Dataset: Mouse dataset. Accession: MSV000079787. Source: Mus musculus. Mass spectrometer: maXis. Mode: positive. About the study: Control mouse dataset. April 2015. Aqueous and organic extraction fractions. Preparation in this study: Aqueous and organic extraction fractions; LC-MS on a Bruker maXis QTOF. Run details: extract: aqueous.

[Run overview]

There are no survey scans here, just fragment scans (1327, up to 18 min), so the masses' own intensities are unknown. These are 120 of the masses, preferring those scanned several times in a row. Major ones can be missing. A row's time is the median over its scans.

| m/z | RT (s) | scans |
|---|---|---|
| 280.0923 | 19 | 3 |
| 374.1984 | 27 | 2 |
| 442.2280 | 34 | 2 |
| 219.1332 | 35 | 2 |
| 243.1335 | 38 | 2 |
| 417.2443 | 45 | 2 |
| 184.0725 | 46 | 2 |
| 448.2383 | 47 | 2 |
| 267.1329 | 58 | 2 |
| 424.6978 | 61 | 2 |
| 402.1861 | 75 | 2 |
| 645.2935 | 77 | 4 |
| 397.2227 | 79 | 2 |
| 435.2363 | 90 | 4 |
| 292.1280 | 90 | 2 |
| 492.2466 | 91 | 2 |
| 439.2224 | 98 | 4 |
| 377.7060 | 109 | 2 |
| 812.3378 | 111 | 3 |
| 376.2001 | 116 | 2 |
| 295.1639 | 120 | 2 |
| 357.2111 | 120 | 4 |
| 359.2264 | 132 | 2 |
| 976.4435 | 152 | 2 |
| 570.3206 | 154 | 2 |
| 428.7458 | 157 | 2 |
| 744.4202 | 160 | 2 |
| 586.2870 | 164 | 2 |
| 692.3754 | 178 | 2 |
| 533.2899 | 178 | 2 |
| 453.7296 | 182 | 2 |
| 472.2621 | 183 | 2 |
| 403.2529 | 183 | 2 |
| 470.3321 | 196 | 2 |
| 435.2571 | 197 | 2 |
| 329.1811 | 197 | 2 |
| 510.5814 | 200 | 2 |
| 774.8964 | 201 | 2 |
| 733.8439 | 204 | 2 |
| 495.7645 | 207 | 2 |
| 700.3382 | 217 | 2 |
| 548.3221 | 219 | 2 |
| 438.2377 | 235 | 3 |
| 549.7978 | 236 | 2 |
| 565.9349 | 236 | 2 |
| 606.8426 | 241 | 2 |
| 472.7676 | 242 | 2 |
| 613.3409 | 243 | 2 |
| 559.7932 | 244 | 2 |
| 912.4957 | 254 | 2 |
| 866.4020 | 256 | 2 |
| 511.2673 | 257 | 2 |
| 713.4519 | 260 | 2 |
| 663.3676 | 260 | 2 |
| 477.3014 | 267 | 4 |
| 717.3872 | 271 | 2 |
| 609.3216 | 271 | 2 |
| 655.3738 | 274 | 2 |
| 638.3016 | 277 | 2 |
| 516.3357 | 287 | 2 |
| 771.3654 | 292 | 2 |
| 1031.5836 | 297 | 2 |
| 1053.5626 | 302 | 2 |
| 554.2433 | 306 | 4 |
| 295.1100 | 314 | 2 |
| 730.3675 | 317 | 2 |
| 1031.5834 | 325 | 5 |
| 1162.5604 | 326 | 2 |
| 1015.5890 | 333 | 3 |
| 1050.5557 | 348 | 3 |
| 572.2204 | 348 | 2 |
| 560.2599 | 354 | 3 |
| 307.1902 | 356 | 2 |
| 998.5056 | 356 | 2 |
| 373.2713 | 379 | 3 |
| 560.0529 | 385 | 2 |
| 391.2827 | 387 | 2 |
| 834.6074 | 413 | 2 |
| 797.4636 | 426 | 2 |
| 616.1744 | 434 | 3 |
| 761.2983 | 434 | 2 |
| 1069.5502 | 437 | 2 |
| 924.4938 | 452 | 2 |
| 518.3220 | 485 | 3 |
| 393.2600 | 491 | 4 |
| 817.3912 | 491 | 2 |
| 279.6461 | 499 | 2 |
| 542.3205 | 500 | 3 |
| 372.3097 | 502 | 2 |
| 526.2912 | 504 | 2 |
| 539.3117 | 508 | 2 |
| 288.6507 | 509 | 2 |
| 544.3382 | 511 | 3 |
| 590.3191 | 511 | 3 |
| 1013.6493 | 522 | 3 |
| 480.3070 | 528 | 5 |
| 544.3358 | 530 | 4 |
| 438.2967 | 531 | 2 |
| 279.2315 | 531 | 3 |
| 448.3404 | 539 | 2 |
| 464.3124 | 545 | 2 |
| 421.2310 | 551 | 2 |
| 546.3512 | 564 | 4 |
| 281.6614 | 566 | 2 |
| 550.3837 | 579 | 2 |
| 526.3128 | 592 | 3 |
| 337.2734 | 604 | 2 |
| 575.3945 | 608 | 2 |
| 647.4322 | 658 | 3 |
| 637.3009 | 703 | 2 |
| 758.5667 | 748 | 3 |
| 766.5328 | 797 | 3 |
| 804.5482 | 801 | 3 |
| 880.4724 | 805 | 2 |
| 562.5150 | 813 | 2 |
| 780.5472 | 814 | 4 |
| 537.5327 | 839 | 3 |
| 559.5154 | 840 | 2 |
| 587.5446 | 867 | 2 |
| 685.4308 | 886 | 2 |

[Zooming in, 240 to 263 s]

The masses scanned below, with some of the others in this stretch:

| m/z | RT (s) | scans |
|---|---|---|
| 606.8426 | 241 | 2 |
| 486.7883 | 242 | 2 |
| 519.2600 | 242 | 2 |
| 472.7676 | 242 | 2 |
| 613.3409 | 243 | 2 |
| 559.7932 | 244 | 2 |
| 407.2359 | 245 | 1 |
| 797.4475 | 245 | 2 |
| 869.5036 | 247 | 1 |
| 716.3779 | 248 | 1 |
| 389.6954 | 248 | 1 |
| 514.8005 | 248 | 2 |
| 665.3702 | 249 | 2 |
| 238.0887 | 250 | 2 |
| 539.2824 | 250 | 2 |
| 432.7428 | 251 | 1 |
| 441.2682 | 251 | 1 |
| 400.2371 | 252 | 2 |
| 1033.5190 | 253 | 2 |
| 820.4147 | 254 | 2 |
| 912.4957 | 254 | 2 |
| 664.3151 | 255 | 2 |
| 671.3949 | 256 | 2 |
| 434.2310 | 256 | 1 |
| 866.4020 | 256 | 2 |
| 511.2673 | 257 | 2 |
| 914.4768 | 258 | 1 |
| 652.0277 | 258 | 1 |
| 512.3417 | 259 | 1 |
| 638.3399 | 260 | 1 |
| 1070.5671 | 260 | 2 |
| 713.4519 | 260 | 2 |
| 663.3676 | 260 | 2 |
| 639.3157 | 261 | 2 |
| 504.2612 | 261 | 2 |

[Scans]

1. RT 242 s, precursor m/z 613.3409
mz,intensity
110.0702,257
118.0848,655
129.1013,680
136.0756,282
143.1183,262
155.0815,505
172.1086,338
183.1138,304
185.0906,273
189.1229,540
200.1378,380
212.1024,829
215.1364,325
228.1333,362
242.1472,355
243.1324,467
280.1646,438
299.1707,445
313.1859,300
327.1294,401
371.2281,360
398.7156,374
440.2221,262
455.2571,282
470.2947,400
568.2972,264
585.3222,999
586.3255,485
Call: Small ions: 118.0848 C5H12NO2+.

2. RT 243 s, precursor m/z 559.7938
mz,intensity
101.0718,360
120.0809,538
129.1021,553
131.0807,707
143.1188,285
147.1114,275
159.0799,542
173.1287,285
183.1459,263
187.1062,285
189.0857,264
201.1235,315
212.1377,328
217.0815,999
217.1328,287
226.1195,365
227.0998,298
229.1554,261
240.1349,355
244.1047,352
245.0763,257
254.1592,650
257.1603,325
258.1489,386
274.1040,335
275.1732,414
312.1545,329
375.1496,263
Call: Small ions: 147.1114 C6H15N2O2+, 143.1188 C7H15N2O+, 101.0718 C4H9N2O+.

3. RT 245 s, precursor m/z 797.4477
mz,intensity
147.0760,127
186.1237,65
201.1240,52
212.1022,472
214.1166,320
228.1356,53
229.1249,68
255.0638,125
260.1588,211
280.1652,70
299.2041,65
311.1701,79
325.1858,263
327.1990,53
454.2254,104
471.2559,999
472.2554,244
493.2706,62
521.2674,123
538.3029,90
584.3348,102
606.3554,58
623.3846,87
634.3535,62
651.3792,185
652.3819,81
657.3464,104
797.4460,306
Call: Tentative composition C35H61N10O11+.
Annotated peaks:
147.0760 = C5H11N2O3+
186.1237 = C8H16N3O2+
201.1240 = C9H17N2O3+
212.1022 = C9H14N3O3+
280.1652 = C14H22N3O3+
797.4460 = C35H61N10O11+ precursor

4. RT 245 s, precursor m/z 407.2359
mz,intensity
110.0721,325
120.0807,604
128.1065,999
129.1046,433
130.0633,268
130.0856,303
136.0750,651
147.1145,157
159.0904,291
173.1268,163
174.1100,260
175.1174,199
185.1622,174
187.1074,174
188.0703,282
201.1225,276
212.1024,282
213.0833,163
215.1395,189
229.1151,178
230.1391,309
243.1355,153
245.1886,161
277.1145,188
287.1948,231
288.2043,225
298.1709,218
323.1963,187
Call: No confident match or formula.

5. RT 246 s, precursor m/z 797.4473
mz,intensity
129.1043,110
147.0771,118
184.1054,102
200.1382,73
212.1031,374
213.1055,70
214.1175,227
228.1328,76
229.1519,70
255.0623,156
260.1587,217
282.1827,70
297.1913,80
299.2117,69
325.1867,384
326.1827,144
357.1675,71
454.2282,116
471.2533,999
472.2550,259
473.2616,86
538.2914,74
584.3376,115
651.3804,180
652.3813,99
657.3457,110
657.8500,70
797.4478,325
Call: Tentative composition C35H61N10O11+.
Annotated peaks:
147.0771 = C5H11N2O3+
200.1382 = C9H18N3O2+
212.1031 = C9H14N3O3+
797.4478 = C35H61N10O11+ precursor

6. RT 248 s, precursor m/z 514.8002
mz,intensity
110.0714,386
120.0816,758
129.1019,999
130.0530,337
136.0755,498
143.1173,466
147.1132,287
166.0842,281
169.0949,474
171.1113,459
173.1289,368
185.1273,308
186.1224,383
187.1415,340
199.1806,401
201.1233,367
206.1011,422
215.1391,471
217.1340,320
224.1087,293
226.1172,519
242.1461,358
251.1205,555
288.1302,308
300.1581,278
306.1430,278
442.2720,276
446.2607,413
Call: Unassigned.

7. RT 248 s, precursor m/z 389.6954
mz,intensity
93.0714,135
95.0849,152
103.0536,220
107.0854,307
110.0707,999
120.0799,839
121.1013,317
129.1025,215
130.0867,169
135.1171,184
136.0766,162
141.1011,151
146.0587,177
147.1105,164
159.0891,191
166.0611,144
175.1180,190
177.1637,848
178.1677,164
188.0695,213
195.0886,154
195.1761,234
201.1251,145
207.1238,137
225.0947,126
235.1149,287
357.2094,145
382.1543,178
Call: Small ions: 135.1171 C10H15+, 121.1013 C9H13+, 107.0854 C8H11+.

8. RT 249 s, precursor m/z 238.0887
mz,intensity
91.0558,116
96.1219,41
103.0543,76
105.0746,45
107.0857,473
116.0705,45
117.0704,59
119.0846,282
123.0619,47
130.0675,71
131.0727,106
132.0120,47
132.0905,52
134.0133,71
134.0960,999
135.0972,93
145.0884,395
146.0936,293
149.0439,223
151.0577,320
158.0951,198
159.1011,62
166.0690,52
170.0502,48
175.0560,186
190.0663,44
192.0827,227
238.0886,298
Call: Likely formula C12H15NO2S ([M+H]+, ion C12H16NO2S+). Likely class: Carboxylic acids and derivatives.
Possible structures for C12H15NO2S [M+H]+ (probability):
2-(3,4-dimethylphenyl)-1,3-thiazolidine-4-carboxylic acid, Cc1ccc(C2NC(C(=O)O)CS2)cc1C, p=16%
2-(3,5-dimethylphenyl)-1,3-thiazolidine-4-carboxylic acid, Cc1cc(C)cc(C2NC(C(=O)O)CS2)c1, p=16%
something else, p=68%
Annotated peaks:
103.0543 = C8H7+ (loss of C4H9NO2S)
107.0857 = C8H11+ (loss of C4H5NO2S)
116.0705 = C5H10NO2+ (loss of C7H6S)
117.0704 = C9H9+ (loss of C3H7NO2S)
119.0846 = C9H11+ (loss of C3H5NO2S)
130.0675 = C6H12NS+ (loss of C6H4O2)
132.0120 = C4H6NO2S+ (loss of C8H10)
134.0960 = C9H12N+ (loss of C3H4O2S)
151.0577 = C9H11S+ (loss of C3H5NO2)
158.0951 = C11H12N+ (loss of CH4O2S)
166.0690 = C9H12NS+ (loss of C3H4O2)
175.0560 = C11H11S+ (loss of CH5NO2)
192.0827 = C11H14NS+ (loss of CH2O2)
238.0886 = C12H16NO2S+ precursor

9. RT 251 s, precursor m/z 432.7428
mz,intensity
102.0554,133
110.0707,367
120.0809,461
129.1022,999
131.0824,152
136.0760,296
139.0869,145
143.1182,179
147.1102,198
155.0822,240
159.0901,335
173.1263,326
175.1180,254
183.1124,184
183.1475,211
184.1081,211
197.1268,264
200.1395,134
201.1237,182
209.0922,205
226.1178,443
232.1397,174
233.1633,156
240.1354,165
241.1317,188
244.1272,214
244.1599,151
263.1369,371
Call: Small ions: 102.0554 C4H8NO2+.

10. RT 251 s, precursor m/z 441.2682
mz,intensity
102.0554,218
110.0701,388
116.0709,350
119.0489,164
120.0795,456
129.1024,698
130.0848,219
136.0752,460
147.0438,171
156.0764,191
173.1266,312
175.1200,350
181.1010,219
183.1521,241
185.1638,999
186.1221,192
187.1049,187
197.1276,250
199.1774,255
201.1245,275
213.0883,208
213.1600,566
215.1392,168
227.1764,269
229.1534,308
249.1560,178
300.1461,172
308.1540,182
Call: Small ions: 116.0709 C5H10NO2+, 102.0554 C4H8NO2+.

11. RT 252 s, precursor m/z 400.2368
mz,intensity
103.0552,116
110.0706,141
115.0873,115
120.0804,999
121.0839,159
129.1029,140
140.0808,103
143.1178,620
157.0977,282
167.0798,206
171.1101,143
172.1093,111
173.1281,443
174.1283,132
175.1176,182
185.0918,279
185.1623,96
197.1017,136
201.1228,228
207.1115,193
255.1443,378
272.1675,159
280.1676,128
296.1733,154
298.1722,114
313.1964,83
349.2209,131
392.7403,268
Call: Small ions: 115.0873 C5H11N2O+.

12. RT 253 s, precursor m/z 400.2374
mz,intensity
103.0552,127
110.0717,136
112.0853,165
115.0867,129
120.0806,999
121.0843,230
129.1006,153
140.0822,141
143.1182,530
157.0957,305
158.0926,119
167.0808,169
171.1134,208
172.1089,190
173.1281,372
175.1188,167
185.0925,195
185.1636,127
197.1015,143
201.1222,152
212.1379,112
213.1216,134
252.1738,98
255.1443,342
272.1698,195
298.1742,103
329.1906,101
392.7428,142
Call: Small ions: 115.0867 C5H11N2O+.

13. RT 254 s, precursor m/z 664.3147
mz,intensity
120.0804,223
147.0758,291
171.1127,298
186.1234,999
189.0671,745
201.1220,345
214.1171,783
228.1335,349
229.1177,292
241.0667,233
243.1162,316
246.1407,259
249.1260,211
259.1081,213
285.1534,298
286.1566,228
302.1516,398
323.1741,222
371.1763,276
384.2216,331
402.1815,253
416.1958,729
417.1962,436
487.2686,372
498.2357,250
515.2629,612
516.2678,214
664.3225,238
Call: Tentative composition C27H50N7O8S2+.
Annotated peaks:
147.0758 = C5H11N2O3+
171.1127 = C8H15N2O2+
186.1234 = C8H16N3O2+
201.1220 = C9H17N2O3+
214.1171 = C9H16N3O3+
228.1335 = C10H18N3O3+

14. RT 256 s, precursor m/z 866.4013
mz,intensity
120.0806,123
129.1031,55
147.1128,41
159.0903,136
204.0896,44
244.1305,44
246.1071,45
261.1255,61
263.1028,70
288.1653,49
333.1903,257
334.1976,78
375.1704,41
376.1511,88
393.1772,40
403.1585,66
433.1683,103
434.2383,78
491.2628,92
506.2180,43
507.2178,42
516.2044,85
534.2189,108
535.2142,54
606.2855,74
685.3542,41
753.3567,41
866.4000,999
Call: Tentative composition C41H56N9O12+.
Annotated peaks:
147.1128 = C6H15N2O2+
159.0903 = C10H11N2+
866.4000 = C41H56N9O12+ precursor

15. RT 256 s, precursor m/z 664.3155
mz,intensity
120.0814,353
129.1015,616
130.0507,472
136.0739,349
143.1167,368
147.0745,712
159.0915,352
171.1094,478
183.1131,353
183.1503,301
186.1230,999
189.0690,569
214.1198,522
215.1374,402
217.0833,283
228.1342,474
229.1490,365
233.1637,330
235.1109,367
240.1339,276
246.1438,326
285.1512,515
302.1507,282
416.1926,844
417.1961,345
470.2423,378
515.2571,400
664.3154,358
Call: Unknown.

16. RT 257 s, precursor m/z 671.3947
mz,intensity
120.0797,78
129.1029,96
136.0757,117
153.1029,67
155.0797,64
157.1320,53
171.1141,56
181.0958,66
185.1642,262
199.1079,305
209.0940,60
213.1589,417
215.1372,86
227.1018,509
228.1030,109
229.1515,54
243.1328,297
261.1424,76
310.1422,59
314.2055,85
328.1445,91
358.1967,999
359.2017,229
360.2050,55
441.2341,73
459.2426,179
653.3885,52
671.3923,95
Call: Likely formula C31H54N6O10 ([M+H]+, ion C31H55N6O10+).
Annotated peaks:
136.0757 = C8H10NO+
153.1029 = C8H13N2O+
181.0958 = C9H13N2O2+
185.1642 = C10H21N2O+
199.1079 = C9H15N2O3+
213.1589 = C11H21N2O2+
310.1422 = C19H20NO3+
358.1967 = C16H28N3O6+
441.2341 = C20H33N4O7+
653.3885 = C31H53N6O9+ (loss of H2O)
671.3923 = C31H55N6O10+ precursor

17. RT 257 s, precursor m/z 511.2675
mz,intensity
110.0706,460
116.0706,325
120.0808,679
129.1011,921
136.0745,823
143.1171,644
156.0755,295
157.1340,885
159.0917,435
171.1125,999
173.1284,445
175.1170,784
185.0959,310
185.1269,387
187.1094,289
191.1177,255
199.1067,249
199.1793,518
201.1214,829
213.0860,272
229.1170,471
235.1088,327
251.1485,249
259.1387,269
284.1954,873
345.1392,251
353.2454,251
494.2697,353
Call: Small ions: 116.0706 C5H10NO2+.

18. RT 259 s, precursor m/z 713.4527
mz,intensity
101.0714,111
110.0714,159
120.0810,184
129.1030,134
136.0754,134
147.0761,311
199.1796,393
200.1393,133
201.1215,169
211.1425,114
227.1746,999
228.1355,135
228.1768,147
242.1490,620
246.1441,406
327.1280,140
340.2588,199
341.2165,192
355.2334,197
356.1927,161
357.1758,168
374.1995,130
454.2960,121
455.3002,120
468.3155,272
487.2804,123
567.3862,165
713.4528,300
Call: Small ions: 101.0714 C4H9N2O+.

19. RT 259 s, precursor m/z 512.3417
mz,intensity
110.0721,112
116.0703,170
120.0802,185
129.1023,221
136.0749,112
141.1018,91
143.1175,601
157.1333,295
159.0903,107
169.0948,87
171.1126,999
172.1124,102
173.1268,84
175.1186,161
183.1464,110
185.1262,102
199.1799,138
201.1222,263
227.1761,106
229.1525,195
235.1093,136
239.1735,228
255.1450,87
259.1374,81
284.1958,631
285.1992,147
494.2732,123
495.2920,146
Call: Likely formula C25H45N5O6 ([M+H]+, ion C25H46N5O6+).
Annotated peaks:
116.0703 = C5H10NO2+
136.0749 = C8H10NO+
141.1018 = C7H13N2O+
143.1175 = C7H15N2O+
157.1333 = C8H17N2O+
159.0903 = C10H11N2+
171.1126 = C8H15N2O2+
172.1124 = C12H14N+
175.1186 = C6H15N4O2+
199.1799 = C11H23N2O+
201.1222 = C9H17N2O3+
227.1761 = C12H23N2O2+
255.1450 = C11H19N4O3+
259.1374 = C10H19N4O4+
284.1958 = C14H26N3O3+

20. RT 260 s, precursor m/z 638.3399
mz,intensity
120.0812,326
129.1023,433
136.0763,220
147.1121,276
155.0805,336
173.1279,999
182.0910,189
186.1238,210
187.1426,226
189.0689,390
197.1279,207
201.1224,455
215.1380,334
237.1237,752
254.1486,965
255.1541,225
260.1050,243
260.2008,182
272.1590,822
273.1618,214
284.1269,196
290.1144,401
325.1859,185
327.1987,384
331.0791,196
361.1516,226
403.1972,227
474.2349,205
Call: No confident match or formula.

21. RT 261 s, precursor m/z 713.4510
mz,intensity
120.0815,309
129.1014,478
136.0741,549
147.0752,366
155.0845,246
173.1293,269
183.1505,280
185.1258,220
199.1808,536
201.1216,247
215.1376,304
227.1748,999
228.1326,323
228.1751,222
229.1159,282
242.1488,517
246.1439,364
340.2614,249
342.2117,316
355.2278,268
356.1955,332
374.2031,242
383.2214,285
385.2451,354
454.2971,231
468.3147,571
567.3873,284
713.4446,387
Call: Tentative composition C33H61N8O9+. A better scan would help confirm this.
Annotated peaks:
147.0752 = C5H11N2O3+
155.0845 = C12H11+
173.1293 = C8H17N2O2+
183.1505 = C10H19N2O+
199.1808 = C11H23N2O+
227.1748 = C12H23N2O2+
228.1326 = C10H18N3O3+
228.1751 = C16H22N+
242.1488 = C11H20N3O3+
374.2031 = C15H28N5O6+

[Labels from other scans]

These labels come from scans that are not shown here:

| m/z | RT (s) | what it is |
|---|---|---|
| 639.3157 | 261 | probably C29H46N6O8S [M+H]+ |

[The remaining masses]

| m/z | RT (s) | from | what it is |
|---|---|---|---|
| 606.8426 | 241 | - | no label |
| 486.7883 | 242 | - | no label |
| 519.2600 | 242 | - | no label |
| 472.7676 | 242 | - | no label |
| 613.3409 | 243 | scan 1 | no label |
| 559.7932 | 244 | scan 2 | no label |
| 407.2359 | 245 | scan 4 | no label |
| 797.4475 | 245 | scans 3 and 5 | tentatively C35H61N10O11+ |
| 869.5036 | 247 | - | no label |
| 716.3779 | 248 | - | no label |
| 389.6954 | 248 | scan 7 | no label |
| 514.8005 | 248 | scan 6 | no label |
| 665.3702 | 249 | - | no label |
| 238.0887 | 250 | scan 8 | probably C12H15NO2S [M+H]+ |
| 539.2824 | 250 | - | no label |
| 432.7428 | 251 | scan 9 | no label |
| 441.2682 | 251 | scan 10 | no label |
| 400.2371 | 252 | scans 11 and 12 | no label |
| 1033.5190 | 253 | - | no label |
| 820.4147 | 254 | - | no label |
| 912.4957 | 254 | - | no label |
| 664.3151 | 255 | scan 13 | tentatively C27H50N7O8S2+ |
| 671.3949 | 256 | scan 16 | probably C31H54N6O10 [M+H]+ |
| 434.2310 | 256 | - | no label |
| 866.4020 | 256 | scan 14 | tentatively C41H56N9O12+ |
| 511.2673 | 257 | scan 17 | no label |
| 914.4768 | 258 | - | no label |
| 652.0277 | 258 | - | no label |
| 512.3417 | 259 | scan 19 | probably C25H45N5O6 [M+H]+ |
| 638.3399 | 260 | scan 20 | no label |
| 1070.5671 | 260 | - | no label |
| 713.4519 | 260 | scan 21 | tentatively C33H61N8O9+ |
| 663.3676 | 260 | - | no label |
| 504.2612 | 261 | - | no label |